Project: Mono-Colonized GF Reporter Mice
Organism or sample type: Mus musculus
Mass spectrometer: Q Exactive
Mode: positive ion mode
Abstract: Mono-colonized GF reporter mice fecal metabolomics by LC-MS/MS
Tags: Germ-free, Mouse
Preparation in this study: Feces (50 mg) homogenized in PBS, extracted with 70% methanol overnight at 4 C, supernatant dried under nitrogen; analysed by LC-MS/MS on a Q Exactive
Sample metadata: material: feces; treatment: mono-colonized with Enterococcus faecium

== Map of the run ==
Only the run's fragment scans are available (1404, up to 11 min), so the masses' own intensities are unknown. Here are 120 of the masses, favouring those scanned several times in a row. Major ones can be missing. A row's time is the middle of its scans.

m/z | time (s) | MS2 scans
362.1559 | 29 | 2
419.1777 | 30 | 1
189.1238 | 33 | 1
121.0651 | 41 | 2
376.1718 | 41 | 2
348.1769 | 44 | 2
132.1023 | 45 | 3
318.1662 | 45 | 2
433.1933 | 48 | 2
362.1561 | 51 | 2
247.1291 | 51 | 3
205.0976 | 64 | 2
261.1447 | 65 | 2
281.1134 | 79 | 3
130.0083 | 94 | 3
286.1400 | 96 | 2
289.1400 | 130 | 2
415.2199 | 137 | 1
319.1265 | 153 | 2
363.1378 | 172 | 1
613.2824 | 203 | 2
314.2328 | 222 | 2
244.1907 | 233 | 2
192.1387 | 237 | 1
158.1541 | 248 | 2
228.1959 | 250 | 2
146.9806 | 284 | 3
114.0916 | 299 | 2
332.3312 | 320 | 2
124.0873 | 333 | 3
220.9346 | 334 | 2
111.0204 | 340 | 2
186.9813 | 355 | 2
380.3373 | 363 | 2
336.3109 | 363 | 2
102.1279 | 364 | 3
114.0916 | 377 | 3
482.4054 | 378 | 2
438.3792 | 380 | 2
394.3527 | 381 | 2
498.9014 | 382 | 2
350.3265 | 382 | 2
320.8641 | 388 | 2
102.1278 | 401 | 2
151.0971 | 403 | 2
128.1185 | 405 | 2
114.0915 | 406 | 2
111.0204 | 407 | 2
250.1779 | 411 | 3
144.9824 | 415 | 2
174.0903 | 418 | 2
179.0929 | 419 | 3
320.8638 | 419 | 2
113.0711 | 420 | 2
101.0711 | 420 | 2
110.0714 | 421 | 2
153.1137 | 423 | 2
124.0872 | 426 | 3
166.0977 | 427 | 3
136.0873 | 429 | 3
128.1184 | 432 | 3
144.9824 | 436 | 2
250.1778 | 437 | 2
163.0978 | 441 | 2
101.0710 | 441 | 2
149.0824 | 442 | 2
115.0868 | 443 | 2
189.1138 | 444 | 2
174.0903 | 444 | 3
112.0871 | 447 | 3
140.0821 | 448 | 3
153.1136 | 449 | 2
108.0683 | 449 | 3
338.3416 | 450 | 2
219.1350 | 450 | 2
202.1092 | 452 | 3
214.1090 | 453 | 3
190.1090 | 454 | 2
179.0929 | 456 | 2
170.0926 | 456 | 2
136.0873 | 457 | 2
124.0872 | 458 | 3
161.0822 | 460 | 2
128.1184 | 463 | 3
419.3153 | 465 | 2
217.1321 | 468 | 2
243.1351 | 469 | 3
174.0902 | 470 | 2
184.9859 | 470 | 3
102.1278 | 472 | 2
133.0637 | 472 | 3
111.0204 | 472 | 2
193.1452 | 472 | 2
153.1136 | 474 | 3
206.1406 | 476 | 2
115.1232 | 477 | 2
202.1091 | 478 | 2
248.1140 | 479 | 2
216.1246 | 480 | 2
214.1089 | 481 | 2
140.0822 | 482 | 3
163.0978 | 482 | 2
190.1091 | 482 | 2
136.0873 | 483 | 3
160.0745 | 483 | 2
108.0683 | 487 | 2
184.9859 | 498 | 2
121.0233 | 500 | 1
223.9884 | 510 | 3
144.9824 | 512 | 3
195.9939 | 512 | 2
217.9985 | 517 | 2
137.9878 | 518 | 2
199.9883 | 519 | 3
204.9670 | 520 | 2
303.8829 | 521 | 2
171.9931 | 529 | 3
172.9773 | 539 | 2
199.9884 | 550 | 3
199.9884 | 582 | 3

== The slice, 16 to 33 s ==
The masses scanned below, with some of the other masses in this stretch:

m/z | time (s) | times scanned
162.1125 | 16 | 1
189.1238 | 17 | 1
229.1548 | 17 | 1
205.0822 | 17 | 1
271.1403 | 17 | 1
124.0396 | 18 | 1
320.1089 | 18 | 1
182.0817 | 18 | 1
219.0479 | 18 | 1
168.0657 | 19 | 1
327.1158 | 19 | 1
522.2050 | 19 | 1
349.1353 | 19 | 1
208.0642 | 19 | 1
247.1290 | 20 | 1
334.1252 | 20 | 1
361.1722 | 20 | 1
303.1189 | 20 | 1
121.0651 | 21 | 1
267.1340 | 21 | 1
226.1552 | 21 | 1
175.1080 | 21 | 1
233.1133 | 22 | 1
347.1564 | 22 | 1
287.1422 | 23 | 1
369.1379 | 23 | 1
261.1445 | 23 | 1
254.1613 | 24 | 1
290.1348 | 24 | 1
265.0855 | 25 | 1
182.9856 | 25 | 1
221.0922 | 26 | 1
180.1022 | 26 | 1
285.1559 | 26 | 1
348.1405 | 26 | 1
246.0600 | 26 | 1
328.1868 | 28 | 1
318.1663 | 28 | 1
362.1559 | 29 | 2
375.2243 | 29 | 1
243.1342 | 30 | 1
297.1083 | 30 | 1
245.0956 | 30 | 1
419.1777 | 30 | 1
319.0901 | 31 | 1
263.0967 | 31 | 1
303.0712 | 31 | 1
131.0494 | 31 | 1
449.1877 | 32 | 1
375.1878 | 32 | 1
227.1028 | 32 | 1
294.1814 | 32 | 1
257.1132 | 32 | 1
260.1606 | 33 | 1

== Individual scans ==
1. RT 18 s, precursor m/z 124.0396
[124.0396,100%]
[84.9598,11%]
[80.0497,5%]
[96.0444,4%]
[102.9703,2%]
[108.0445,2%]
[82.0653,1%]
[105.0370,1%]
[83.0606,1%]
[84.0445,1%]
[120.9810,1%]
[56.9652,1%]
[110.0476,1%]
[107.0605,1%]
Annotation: Composition C6H6NO2+; not identified further. This scan alone may not settle the call.

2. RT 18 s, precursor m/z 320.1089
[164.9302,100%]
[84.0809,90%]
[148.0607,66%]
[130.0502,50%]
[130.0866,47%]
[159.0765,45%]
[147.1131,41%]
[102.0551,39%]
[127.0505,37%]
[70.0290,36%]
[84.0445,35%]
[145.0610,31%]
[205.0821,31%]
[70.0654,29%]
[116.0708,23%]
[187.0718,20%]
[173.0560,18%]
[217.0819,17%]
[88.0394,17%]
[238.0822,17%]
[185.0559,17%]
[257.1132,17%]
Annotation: Composition C11H18N3O8+; not identified further.
Fragment ions:
- 70.0290: C3H4NO+
- 70.0654: C4H8N+
- 84.0445: C4H6NO+
- 84.0809: C5H10N+
- 88.0394: C3H6NO2+
- 102.0551: C4H8NO2+
- 116.0708: C5H10NO2+
- 127.0505: C5H7N2O2+
- 130.0502: C5H8NO3+
- 130.0866: C6H12NO2+
- 145.0610: C5H9N2O3+
- 147.1131: C6H15N2O2+
- 148.0607: C5H10NO4+
- 159.0765: C6H11N2O3+
- 173.0560: C6H9N2O4+
- 185.0559: C7H9N2O4+
- 187.0718: C7H11N2O4+
- 205.0821: C7H13N2O5+
- 217.0819: C8H13N2O5+
- 238.0822: C10H12N3O4+

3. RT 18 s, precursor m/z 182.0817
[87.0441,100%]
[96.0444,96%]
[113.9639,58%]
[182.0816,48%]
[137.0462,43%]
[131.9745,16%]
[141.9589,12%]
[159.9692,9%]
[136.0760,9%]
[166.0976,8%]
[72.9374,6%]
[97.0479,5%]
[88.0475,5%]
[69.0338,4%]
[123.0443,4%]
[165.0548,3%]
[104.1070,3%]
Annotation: [M+H]+ of C9H11NO3; a weak lead is Tyrosine, NC(Cc1ccc(O)cc1)C(=O)O or something close to it. This scan alone may not settle the call.
Fragment ions:
- 69.0338: C4H5O+
- 87.0441: C4H7O2+ (loss of C5H5NO)
- 96.0444: C5H6NO+ (loss of C4H6O2)
- 136.0760: C8H10NO+ (loss of CH2O2)
- 182.0816: C9H12NO3+ (precursor)
Possible structures for C9H11NO3 [M+H]+ (probability):
- 13% Tyrosine, NC(Cc1ccc(O)cc1)C(=O)O
- 87% not listed

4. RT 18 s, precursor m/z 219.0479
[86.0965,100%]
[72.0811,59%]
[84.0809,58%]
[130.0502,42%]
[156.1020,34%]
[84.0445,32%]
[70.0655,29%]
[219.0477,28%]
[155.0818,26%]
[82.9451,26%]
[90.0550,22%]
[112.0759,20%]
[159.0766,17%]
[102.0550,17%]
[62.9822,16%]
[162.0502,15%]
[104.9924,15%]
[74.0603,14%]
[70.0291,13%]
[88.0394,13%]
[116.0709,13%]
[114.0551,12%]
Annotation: Low-mass fragments fit 114.0551 C5H8NO2+, 88.0394 C3H6NO2+, 84.0445 C4H6NO+, 70.0291 C3H4NO+. Often a marker: 84.0445 (glutamate or glutamine fragment); isomers are possible.

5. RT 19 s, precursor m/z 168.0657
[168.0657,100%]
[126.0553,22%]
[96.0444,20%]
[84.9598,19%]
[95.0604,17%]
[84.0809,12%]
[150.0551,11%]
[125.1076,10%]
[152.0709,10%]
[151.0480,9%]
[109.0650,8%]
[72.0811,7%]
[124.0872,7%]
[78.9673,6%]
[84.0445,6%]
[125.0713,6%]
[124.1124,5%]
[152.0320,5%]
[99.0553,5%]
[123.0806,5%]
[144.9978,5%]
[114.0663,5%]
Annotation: C8H10NO3+; most likely C8H9NO3 as [M+H]+. No structure assigned.

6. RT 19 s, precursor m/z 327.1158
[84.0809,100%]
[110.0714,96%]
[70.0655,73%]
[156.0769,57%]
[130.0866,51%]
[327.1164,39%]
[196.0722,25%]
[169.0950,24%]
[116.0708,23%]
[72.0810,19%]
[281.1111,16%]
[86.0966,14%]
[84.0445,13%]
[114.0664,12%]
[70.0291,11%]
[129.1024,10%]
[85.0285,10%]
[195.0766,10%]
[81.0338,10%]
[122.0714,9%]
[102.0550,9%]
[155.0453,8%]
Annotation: Precursor loses CH2O2 to 281.1111. Low-mass fragments fit 156.0769 C6H10N3O2+, 155.0453 C6H7N2O3+, 130.0866 C6H12NO2+, 129.1024 C6H13N2O+, 122.0714 C6H8N3+, 116.0708 C5H10NO2+, 114.0664 C4H8N3O+, 110.0714 C5H8N3+, 102.0550 C4H8NO2+, 86.0966 C5H12N+, 85.0285 C4H5O2+, 84.0809 C5H10N+, 84.0445 C4H6NO+, 81.0338 C5H5O+, 72.0810 C4H10N+, 70.0655 C4H8N+, 70.0291 C3H4NO+. Often a marker: 110.0714 (histidine immonium), 84.0809 (lysine or pipecolate immonium), 70.0655 (proline immonium); isomers are possible.

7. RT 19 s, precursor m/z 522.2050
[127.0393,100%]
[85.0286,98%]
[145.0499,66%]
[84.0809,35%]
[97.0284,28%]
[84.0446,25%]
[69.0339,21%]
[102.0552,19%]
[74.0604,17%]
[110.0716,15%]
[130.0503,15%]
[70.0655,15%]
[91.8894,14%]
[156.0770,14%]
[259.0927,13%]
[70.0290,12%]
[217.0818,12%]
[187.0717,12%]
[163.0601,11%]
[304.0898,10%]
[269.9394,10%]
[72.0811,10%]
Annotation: Ion formula probably C18H36NO16+.
Fragment ions:
- 69.0339: C4H5O+
- 85.0286: C4H5O2+
- 97.0284: C5H5O2+
- 127.0393: C6H7O3+
- 145.0499: C6H9O4+
- 163.0601: C6H11O5+

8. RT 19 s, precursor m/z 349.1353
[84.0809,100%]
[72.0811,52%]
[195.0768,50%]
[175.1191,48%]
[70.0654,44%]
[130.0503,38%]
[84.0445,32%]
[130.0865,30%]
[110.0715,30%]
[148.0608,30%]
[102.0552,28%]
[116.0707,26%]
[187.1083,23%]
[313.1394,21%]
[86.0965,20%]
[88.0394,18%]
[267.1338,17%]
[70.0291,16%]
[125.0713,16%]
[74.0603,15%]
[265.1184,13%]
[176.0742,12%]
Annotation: Low-mass fragments fit 148.0608 C5H10NO4+, 130.0865 C6H12NO2+, 130.0503 C5H8NO3+, 125.0713 C6H9N2O+, 116.0707 C5H10NO2+, 110.0715 C5H8N3+, 102.0552 C4H8NO2+, 88.0394 C3H6NO2+, 86.0965 C5H12N+, 84.0809 C5H10N+, 84.0445 C4H6NO+, 74.0603 C3H8NO+, 72.0811 C4H10N+, 70.0654 C4H8N+, 70.0291 C3H4NO+. Often a marker: 110.0715 (histidine immonium), 86.0965 (leucine or isoleucine immonium), 84.0809 (lysine or pipecolate immonium); isomers are possible.

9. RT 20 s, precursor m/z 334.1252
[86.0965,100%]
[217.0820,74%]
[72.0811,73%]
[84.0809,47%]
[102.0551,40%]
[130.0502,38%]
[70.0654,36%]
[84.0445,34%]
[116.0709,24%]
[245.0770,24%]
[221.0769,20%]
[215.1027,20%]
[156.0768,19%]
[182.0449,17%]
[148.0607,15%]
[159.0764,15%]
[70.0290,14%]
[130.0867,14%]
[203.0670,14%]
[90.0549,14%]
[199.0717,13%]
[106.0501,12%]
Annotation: [M+H]+ of C12H19N3O8; a weak lead is Asp-Ala-Glu, CC(NC(=O)C(N)CC(=O)O)C(=O)NC(CCC(=O)O)C(=O)O or something close to it.
Fragment ions:
- 70.0290: C3H4NO+
- 70.0654: C4H8N+
- 72.0811: C4H10N+
- 84.0445: C4H6NO+
- 84.0809: C5H10N+
- 86.0965: C5H12N+
- 90.0549: C3H8NO2+
- 102.0551: C4H8NO2+
- 106.0501: C3H8NO3+
- 116.0709: C5H10NO2+
- 130.0502: C5H8NO3+
- 130.0867: C6H12NO2+
- 148.0607: C5H10NO4+
- 156.0768: C6H10N3O2+
- 159.0764: C6H11N2O3+
- 182.0449: C8H8NO4+
- 199.0717: C8H11N2O4+
- 203.0670: C7H11N2O5+
- 215.1027: C9H15N2O4+
- 217.0820: C8H13N2O5+
- 221.0769: C7H13N2O6+
- 245.0770: C9H13N2O6+ (loss of C3H7NO2)

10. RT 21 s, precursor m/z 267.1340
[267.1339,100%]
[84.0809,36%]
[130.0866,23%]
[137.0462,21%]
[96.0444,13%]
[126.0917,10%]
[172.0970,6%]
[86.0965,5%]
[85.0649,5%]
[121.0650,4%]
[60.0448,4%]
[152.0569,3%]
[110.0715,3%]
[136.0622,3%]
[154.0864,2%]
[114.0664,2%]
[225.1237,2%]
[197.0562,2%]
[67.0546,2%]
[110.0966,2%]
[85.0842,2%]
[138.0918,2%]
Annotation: Composition C13H19N2O4+; not identified further. This scan alone may not settle the call.
Fragment ions:
- 60.0448: C2H6NO+
- 67.0546: C5H7+
- 84.0809: C5H10N+
- 85.0649: C5H9O+
- 86.0965: C5H12N+
- 96.0444: C5H6NO+
- 110.0966: C7H12N+
- 121.0650: C8H9O+
- 126.0917: C7H12NO+
- 130.0866: C6H12NO2+
- 138.0918: C8H12NO+
- 154.0864: C8H12NO2+
- 172.0970: C8H14NO3+ (loss of C5H5NO)
- 197.0562: C8H9N2O4+ (loss of C5H10)
- 225.1237: C11H17N2O3+ (loss of C2H2O)
- 267.1339: C13H19N2O4+ (precursor)
Possible structures for C13H18N2O4 [M+H]+ (probability):
- 10% CC(=O)NC(CCCCn1ccc(=O)cc1)C(=O)O (in silico)
- 3% CC(=O)NC(CCCC[n+]1cccc(O)c1)C(=O)[O-] (in silico)
- 87% not listed

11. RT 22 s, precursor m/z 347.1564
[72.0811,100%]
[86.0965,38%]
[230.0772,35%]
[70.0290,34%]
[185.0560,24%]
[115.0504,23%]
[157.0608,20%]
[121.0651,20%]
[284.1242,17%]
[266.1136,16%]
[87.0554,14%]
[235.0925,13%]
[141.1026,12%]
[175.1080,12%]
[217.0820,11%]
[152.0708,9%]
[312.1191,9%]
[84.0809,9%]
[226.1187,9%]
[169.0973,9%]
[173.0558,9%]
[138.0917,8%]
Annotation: C13H23N4O7+; most likely C13H22N4O7 as [M+H]+. No structure assigned.
Fragment ions:
- 70.0290: C3H4NO+
- 72.0811: C4H10N+
- 84.0809: C5H10N+
- 86.0965: C5H12N+
- 87.0554: C3H7N2O+
- 115.0504: C4H7N2O2+
- 121.0651: C8H9O+
- 138.0917: C8H12NO+
- 141.1026: C7H13N2O+
- 152.0708: C8H10NO2+
- 157.0608: C6H9N2O3+
- 169.0973: C8H13N2O2+
- 173.0558: C6H9N2O4+
- 175.1080: C7H15N2O3+
- 185.0560: C7H9N2O4+
- 217.0820: C8H13N2O5+
- 226.1187: C10H16N3O3+
- 230.0772: C8H12N3O5+
- 235.0925: C8H15N2O6+
- 266.1136: C12H16N3O4+
- 284.1242: C12H18N3O5+ (loss of CH5NO2)
- 312.1191: C13H18N3O6+ (loss of H2O + NH3)
Possible structures for C13H22N4O7 [M+H]+ (probability):
- 7% Asp-Asn-Val, CC(C)C(NC(=O)C(CC(N)=O)NC(=O)C(N)CC(=O)O)C(=O)O
- 6% Asn-Asp-Val, CC(C)C(NC(=O)C(CC(=O)O)NC(=O)C(N)CC(N)=O)C(=O)O
- 87% not listed

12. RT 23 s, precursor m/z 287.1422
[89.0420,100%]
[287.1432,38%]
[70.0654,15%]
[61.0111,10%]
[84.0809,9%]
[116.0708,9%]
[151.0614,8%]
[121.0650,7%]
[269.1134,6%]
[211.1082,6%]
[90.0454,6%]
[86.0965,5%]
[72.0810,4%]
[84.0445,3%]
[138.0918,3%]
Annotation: Ion formula probably C13H23N2O3S+.
Fragment ions:
- 61.0111: C2H5S+
- 70.0654: C4H8N+
- 72.0810: C4H10N+
- 84.0809: C5H10N+
- 86.0965: C5H12N+
- 89.0420: C4H9S+
- 116.0708: C5H10NO2+
- 121.0650: C8H9O+
- 211.1082: C10H15N2O3+ (loss of C3H8S)
- 287.1432: C13H23N2O3S+ (precursor)

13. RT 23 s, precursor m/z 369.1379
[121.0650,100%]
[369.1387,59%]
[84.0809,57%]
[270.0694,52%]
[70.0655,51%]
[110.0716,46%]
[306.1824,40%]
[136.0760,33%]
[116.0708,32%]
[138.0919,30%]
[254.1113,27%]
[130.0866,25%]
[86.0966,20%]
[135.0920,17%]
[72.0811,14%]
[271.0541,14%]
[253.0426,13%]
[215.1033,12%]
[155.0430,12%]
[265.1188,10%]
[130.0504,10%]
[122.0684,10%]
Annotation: Elutes with scan 11, and the two masses fit one molecule, C13H22N4O7, as [M+H]+ there and [M+Na]+ here. That would make the ion C13H22N4NaO7+.
Fragment ions:
- 70.0655: C4H8N+
- 72.0811: C4H10N+
- 84.0809: C5H10N+
- 86.0966: C5H12N+
- 110.0716: C5H8N3+
- 116.0708: C5H10NO2+
- 121.0650: C8H9O+
- 130.0504: C5H8NO3+
- 130.0866: C6H12NO2+
- 135.0920: C8H11N2+
- 136.0760: C8H10NO+
- 138.0919: C8H12NO+
- 155.0430: C4H8N2NaO3+
- 215.1033: C9H15N2O4+
- 253.0426: C8H10N2NaO6+
- 254.1113: C9H17N3NaO4+
- 270.0694: C8H13N3NaO6+ (loss of C5H9NO)
- 271.0541: C8H12N2NaO7+ (loss of C5H10N2)
- 369.1387: C13H22N4NaO7+ (precursor)

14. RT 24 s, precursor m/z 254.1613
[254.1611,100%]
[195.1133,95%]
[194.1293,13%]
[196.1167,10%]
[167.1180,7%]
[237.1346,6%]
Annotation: [M+H]+ of C11H19N5O2; a weak lead is Verpacamide A, NC(N)=NCCCC1NC(=O)C2CCCN2C1=O or something close to it.
Fragment ions:
- 167.1180: C9H15N2O+ (loss of C2H5N3O)
- 194.1293: C10H16N3O+ (loss of CH4N2O)
- 195.1133: C10H15N2O2+ (loss of CH5N3)
- 237.1346: C11H17N4O2+ (loss of NH3)
- 254.1611: C11H20N5O2+ (precursor)

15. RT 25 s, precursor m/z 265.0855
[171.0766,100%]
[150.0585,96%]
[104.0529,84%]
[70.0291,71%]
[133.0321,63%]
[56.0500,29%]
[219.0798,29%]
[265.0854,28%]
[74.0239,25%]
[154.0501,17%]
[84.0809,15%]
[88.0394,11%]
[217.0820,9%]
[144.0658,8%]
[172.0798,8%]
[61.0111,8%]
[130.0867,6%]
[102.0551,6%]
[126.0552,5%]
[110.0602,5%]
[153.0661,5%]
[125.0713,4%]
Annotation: Likely CSCCC(NC(=O)CC(N)C(=O)O)C(=O)O (C9H16N2O5S, [M+H]+).
Fragment ions:
- 56.0500: C3H6N+
- 61.0111: C2H5S+
- 70.0291: C3H4NO+
- 74.0239: C2H4NO2+
- 84.0809: C5H10N+
- 88.0394: C3H6NO2+
- 102.0551: C4H8NO2+
- 104.0529: C4H10NS+
- 110.0602: C6H8NO+
- 125.0713: C6H9N2O+
- 126.0552: C6H8NO2+
- 130.0867: C6H12NO2+
- 133.0321: C5H9O2S+ (piece *C(CCSC)C(=O)O)
- 144.0658: C6H10NO3+
- 150.0585: C5H12NO2S+ (piece *NC(CCSC)C(=O)O)
- 153.0661: C7H9N2O2+
- 154.0501: C7H8NO3+
- 171.0766: C7H11N2O3+ (loss of C2H6O2S)
- 217.0820: C8H13N2O5+ (loss of CH4S)
- 219.0798: C8H15N2O3S+ (loss of CH2O2)
- 265.0854: C9H17N2O5S+ (precursor)
Possible structures for C9H16N2O5S [M+H]+ (probability):
- 79% CSCCC(NC(=O)CC(N)C(=O)O)C(=O)O
- 21% not listed

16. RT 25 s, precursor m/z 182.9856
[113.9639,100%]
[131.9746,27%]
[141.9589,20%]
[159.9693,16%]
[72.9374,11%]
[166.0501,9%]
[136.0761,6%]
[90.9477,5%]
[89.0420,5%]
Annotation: Likely inorganic or metal-containing ion.

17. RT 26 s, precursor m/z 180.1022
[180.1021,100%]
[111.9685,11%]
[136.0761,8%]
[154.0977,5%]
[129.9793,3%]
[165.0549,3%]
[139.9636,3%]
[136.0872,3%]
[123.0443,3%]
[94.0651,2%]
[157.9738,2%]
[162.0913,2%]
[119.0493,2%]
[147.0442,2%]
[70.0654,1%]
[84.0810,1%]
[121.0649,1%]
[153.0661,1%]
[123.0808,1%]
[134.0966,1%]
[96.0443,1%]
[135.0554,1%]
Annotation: C10H14NO2+; most likely C10H13NO2 as [M+H]+. No structure assigned.

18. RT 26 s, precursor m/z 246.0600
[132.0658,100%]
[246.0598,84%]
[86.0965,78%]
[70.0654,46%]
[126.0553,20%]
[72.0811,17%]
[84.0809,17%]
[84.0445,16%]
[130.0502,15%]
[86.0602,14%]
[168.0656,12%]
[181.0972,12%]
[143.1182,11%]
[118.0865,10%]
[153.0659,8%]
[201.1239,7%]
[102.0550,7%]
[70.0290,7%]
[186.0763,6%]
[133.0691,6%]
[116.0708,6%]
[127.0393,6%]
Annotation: Ion formula probably C9H12NO7+. Another ion of the same compound would help confirm this.
Fragment ions:
- 70.0290: C3H4NO+
- 70.0654: C4H8N+
- 84.0445: C4H6NO+
- 84.0809: C5H10N+
- 86.0602: C4H8NO+
- 102.0550: C4H8NO2+
- 116.0708: C5H10NO2+
- 126.0553: C6H8NO2+
- 127.0393: C6H7O3+
- 130.0502: C5H8NO3+
- 132.0658: C5H10NO3+
- 168.0656: C8H10NO3+ (loss of CH2O4)
- 246.0598: C9H12NO7+ (precursor)

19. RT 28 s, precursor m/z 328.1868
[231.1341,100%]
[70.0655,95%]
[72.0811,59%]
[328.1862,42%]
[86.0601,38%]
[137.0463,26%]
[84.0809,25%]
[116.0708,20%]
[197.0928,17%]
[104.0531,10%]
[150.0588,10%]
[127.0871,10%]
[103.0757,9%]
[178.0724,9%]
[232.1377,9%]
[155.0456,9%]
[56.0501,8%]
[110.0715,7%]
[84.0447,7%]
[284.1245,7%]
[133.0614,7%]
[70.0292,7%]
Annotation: Ion formula probably C15H26N3O5+.
Fragment ions:
- 56.0501: C3H6N+
- 70.0292: C3H4NO+
- 70.0655: C4H8N+
- 72.0811: C4H10N+
- 84.0447: C4H6NO+
- 84.0809: C5H10N+
- 86.0601: C4H8NO+
- 103.0757: C5H11O2+
- 110.0715: C5H8N3+
- 116.0708: C5H10NO2+
- 127.0871: C6H11N2O+
- 133.0614: C4H9N2O3+
- 155.0456: C6H7N2O3+
- 197.0928: C9H13N2O3+
- 231.1341: C10H19N2O4+ (loss of C5H7NO)
- 284.1245: C12H18N3O5+ (loss of C3H8)
- 328.1862: C15H26N3O5+ (precursor)

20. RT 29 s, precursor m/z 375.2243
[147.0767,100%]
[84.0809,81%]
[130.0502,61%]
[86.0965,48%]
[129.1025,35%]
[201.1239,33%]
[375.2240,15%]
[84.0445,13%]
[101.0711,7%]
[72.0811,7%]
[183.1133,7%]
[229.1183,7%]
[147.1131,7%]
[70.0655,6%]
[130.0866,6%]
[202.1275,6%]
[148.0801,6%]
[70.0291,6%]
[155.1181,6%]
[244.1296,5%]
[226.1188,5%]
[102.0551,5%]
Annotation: [M+H]+ of C16H30N4O6; a weak lead is Asp-Lys-Ile, CCC(C)C(NC(=O)C(CCCCN)NC(=O)C(N)CC(=O)O)C(=O)O or something close to it.
Fragment ions:
- 70.0291: C3H4NO+
- 70.0655: C4H8N+
- 72.0811: C4H10N+
- 84.0445: C4H6NO+
- 84.0809: C5H10N+
- 86.0965: C5H12N+
- 101.0711: C4H9N2O+
- 102.0551: C4H8NO2+
- 129.1025: C6H13N2O+
- 130.0502: C5H8NO3+
- 130.0866: C6H12NO2+
- 147.0767: C5H11N2O3+
- 147.1131: C6H15N2O2+
- 155.1181: C8H15N2O+
- 183.1133: C9H15N2O2+
- 201.1239: C9H17N2O3+
- 226.1188: C10H16N3O3+
- 229.1183: C10H17N2O4+
- 244.1296: C10H18N3O4+
- 375.2240: C16H31N4O6+ (precursor)

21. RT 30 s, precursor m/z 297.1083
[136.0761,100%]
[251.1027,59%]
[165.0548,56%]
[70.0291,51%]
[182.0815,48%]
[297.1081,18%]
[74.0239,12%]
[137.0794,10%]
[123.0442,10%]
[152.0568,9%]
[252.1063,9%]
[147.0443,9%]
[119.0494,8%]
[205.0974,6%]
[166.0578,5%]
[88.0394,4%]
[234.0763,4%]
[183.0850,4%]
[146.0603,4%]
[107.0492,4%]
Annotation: Tentatively NC(CC(=O)NC(Cc1ccc(O)cc1)C(=O)O)C(=O)O (C13H16N2O6, [M+H]+).
Fragment ions:
- 70.0291: C3H4NO+
- 74.0239: C2H4NO2+
- 88.0394: C3H6NO2+
- 119.0494: C8H7O+
- 123.0442: C7H7O2+
- 136.0761: C8H10NO+
- 147.0443: C9H7O2+
- 165.0548: C9H9O3+
- 182.0815: C9H12NO3+
- 205.0974: C11H13N2O2+ (loss of C2H4O4)
- 234.0763: C12H12NO4+ (loss of CH5NO2)
- 251.1027: C12H15N2O4+ (loss of CH2O2)
- 297.1081: C13H17N2O6+ (precursor)
Possible structures for C13H16N2O6 [M+H]+ (probability):
- 62% NC(CC(=O)NC(Cc1ccc(O)cc1)C(=O)O)C(=O)O
- 9% Aspartyltyrosine, NC(CC(=O)O)C(=O)NC(Cc1ccc(O)cc1)C(=O)O
- 29% not listed

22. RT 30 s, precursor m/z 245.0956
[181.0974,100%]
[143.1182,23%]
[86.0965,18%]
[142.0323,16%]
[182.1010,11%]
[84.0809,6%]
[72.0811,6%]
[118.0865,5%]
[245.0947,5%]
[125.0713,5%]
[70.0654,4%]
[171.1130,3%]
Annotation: [M+H]+ of C10H16N2O3S; a weak lead is Cyclo(L-Pro-OMet), C[S+]([O-])CCC1NC(=O)C2CCCN2C1=O or something close to it.
Fragment ions:
- 72.0811: C4H10N+
- 84.0809: C5H10N+
- 86.0965: C5H12N+
- 118.0865: C5H12NO2+
- 125.0713: C6H9N2O+
- 142.0323: C6H8NOS+
- 143.1182: C7H15N2O+
- 181.0974: C9H13N2O2+ (loss of CH4OS)
- 245.0947: C10H17N2O3S+ (precursor)

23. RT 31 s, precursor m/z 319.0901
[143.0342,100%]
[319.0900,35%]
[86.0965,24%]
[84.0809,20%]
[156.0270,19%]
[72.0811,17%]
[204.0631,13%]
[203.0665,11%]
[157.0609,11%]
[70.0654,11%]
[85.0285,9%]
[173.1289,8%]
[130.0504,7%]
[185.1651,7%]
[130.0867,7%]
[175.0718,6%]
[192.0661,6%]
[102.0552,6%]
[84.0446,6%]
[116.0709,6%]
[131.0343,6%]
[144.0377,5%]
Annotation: Appears at about the same time as scan 21, and the two masses fit one molecule, C13H16N2O6, as [M+H]+ there and [M+Na]+ here. The ion is then C13H16N2NaO6+.
Fragment ions:
- 70.0654: C4H8N+
- 72.0811: C4H10N+
- 84.0446: C4H6NO+
- 84.0809: C5H10N+
- 85.0285: C4H5O2+
- 86.0965: C5H12N+
- 102.0552: C4H8NO2+
- 116.0709: C5H10NO2+
- 130.0504: C5H8NO3+
- 130.0867: C6H12NO2+
- 131.0343: C5H7O4+
- 143.0342: C6H7O4+
- 156.0270: C4H7NNaO4+
- 157.0609: C6H9N2O3+
- 175.0718: C6H11N2O4+
- 192.0661: C10H10NO3+
- 203.0665: C7H11N2O5+
- 204.0631: C9H11NNaO3+
- 319.0900: C13H16N2NaO6+ (precursor)

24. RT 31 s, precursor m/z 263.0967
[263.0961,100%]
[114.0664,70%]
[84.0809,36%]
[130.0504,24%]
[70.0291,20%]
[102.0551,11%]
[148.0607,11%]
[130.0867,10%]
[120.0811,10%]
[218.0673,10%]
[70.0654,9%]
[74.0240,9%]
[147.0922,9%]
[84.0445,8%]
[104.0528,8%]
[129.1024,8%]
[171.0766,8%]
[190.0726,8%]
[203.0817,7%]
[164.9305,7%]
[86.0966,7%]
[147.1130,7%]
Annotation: Tentatively Thiochrome, CC1=C(CCO)SC2=Nc3nc(C)ncc3CN21 (C12H14N4OS, [M+H]+). The call may need more than this one scan.
Fragment ions:
- 70.0291: C3H4NO+
- 70.0654: C4H8N+
- 84.0445: C4H6NO+
- 84.0809: C5H10N+
- 104.0528: C4H10NS+
- 114.0664: C4H8N3O+
- 120.0811: C8H10N+
- 147.0922: C9H11N2+
- 263.0961: C12H15N4OS+ (precursor)
Possible structures for C12H14N4OS [M+H]+ (probability):
- 54% Thiochrome, CC1=C(CCO)SC2=Nc3nc(C)ncc3CN21
- 46% not listed

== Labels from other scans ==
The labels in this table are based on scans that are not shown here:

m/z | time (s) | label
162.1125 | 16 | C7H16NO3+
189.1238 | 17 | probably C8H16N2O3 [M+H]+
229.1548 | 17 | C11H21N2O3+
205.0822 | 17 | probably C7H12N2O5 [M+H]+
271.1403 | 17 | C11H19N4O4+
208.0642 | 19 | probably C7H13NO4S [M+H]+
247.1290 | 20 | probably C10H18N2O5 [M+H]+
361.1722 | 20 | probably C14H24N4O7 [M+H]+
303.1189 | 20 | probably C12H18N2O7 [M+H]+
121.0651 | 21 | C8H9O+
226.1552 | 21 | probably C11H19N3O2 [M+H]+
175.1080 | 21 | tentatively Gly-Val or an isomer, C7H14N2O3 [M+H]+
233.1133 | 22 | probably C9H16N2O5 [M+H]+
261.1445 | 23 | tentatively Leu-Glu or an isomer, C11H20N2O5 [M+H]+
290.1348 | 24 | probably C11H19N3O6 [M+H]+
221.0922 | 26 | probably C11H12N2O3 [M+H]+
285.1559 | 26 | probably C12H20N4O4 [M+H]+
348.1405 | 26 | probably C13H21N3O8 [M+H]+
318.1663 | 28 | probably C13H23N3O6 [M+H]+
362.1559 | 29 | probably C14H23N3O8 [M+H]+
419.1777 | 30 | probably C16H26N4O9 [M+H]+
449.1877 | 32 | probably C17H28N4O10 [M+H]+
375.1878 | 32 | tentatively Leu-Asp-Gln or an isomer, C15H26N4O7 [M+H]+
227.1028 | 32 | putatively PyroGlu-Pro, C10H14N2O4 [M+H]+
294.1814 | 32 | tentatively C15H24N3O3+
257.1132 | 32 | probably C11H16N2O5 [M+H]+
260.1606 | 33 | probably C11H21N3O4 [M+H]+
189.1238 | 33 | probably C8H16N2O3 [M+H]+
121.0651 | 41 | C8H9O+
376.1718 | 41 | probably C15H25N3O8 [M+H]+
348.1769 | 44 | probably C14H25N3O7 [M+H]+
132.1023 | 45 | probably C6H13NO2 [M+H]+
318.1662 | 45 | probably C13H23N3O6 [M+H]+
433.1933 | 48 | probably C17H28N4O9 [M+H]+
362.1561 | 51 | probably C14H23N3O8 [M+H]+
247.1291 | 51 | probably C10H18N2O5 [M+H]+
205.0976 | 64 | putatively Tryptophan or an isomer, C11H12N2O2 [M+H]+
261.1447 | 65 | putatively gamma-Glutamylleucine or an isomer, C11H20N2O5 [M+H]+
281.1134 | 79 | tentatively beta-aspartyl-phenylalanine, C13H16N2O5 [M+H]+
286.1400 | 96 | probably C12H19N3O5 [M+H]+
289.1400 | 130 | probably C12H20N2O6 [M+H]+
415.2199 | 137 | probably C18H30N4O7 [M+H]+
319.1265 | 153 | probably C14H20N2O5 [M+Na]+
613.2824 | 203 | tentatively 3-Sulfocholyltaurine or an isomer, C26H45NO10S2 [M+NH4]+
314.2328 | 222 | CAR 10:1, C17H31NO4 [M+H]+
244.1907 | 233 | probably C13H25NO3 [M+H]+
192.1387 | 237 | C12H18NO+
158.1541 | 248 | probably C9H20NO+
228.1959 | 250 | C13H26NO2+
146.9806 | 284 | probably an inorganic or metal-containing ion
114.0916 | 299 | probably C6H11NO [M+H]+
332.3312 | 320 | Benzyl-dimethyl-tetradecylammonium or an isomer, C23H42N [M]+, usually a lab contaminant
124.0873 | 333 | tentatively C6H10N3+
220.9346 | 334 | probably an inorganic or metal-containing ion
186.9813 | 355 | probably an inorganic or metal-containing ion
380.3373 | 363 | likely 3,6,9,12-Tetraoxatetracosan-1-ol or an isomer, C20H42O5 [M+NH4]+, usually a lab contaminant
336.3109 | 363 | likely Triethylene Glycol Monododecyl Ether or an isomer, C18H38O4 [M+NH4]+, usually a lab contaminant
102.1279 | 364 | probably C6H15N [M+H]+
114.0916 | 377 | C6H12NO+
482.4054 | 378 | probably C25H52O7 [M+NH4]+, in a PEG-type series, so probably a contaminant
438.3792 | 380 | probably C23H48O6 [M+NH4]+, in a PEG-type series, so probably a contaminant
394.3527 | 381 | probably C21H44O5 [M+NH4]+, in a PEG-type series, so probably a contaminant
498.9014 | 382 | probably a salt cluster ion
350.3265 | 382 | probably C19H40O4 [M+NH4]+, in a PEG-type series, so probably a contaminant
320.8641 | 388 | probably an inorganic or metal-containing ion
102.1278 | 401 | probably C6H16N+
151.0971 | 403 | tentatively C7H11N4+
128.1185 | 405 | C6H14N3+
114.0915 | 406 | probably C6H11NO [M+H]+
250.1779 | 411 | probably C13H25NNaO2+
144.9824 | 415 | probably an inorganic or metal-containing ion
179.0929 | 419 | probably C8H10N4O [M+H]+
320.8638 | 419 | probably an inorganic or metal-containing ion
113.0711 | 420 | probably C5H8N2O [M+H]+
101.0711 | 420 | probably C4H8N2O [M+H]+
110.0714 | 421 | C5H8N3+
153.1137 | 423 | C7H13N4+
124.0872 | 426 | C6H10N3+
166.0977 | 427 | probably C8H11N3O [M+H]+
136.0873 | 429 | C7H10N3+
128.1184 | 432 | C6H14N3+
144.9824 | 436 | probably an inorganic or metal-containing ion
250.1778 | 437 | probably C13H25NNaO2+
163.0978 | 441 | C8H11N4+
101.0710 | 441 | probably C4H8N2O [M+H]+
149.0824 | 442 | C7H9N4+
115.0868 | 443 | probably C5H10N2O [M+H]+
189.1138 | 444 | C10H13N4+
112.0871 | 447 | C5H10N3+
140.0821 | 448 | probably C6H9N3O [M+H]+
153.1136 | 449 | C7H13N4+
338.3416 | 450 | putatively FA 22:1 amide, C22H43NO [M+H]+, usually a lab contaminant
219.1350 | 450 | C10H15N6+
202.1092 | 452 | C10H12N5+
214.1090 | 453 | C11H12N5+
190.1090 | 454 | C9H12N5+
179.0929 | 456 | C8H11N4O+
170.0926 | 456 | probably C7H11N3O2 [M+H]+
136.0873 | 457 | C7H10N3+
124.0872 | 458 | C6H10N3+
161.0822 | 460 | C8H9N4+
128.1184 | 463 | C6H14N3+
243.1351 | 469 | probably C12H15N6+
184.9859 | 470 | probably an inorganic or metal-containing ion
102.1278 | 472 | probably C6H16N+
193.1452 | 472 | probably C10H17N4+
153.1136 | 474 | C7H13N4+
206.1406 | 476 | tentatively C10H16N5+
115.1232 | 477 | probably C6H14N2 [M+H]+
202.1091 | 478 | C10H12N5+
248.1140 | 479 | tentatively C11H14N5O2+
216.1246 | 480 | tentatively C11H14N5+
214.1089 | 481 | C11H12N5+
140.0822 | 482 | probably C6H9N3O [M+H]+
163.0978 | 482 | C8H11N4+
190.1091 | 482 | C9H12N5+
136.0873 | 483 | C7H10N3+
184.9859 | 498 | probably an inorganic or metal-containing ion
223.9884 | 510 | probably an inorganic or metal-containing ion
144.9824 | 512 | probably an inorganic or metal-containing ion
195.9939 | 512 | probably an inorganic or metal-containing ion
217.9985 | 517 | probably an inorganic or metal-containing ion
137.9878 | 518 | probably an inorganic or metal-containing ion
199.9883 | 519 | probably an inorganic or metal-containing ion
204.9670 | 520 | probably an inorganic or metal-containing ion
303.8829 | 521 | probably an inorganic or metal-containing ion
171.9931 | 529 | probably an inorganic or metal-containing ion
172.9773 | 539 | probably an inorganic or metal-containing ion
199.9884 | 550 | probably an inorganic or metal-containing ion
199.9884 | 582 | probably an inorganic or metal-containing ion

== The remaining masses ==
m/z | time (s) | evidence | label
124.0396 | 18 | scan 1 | probably C6H6NO2+
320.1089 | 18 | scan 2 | C11H18N3O8+
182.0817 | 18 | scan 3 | tentatively Tyrosine or an isomer, C9H11NO3 [M+H]+
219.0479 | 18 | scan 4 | unknown
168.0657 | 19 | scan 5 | probably C8H9NO3 [M+H]+
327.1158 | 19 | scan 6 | unknown
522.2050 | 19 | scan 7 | tentatively C18H36NO16+
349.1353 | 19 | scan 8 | unknown
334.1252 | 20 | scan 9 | tentatively Asp-Ala-Glu or an isomer, C12H19N3O8 [M+H]+
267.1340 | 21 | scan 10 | probably C13H19N2O4+
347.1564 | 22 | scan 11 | probably C13H22N4O7 [M+H]+
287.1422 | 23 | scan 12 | tentatively C13H23N2O3S+
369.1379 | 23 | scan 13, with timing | probably [M+Na]+ of the molecule that gives 347.1564 (C13H22N4O7)
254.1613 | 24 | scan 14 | tentatively Verpacamide A or an isomer, C11H19N5O2 [M+H]+
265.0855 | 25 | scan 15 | likely CSCCC(NC(=O)CC(N)C(=O)O)C(=O)O, C9H16N2O5S [M+H]+
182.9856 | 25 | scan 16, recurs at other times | probably an inorganic or metal-containing ion (perhaps background, or a peak's tail)
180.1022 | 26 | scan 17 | probably C10H13NO2 [M+H]+
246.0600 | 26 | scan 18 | tentatively C9H12NO7+
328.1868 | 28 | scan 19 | tentatively C15H26N3O5+
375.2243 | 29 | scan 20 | tentatively Asp-Lys-Ile or an isomer, C16H30N4O6 [M+H]+
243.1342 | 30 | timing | probably [M+H-NH3]+ of the molecule that gives 260.1606 (C11H21N3O4)
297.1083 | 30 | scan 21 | tentatively NC(CC(=O)NC(Cc1ccc(O)cc1)C(=O)O)C(=O)O, C13H16N2O6 [M+H]+
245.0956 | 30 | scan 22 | tentatively Cyclo(L-Pro-OMet) or an isomer, C10H16N2O3S [M+H]+
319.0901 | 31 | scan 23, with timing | probably [M+Na]+ of the molecule that gives 297.1083 (tentatively NC(CC(=O)NC(Cc1ccc(O)cc1)C(=O)O)C(=O)O)
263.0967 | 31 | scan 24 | tentatively Thiochrome, C12H14N4OS [M+H]+
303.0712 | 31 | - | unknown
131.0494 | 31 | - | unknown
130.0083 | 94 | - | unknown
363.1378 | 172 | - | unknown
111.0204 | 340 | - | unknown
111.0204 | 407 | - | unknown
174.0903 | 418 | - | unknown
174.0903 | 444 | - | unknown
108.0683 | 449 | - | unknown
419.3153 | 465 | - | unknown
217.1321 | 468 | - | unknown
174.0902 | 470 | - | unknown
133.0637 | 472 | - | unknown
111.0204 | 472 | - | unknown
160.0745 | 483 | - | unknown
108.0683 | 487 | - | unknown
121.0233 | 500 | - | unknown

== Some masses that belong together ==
- At 22 s, 2 masses probably come from one molecule, C13H22N4O7: 347.1564 [M+H]+ and 369.1379 [M+Na]+.
- At 30 s, 2 masses probably come from one molecule, tentatively NC(CC(=O)NC(Cc1ccc(O)cc1)C(=O)O)C(=O)O (C13H16N2O6): 297.1083 [M+H]+ and 319.0901 [M+Na]+.
- At 33 s, 2 masses probably come from one molecule, C11H21N3O4: 260.1606 [M+H]+ and 243.1342 [M+H-NH3]+.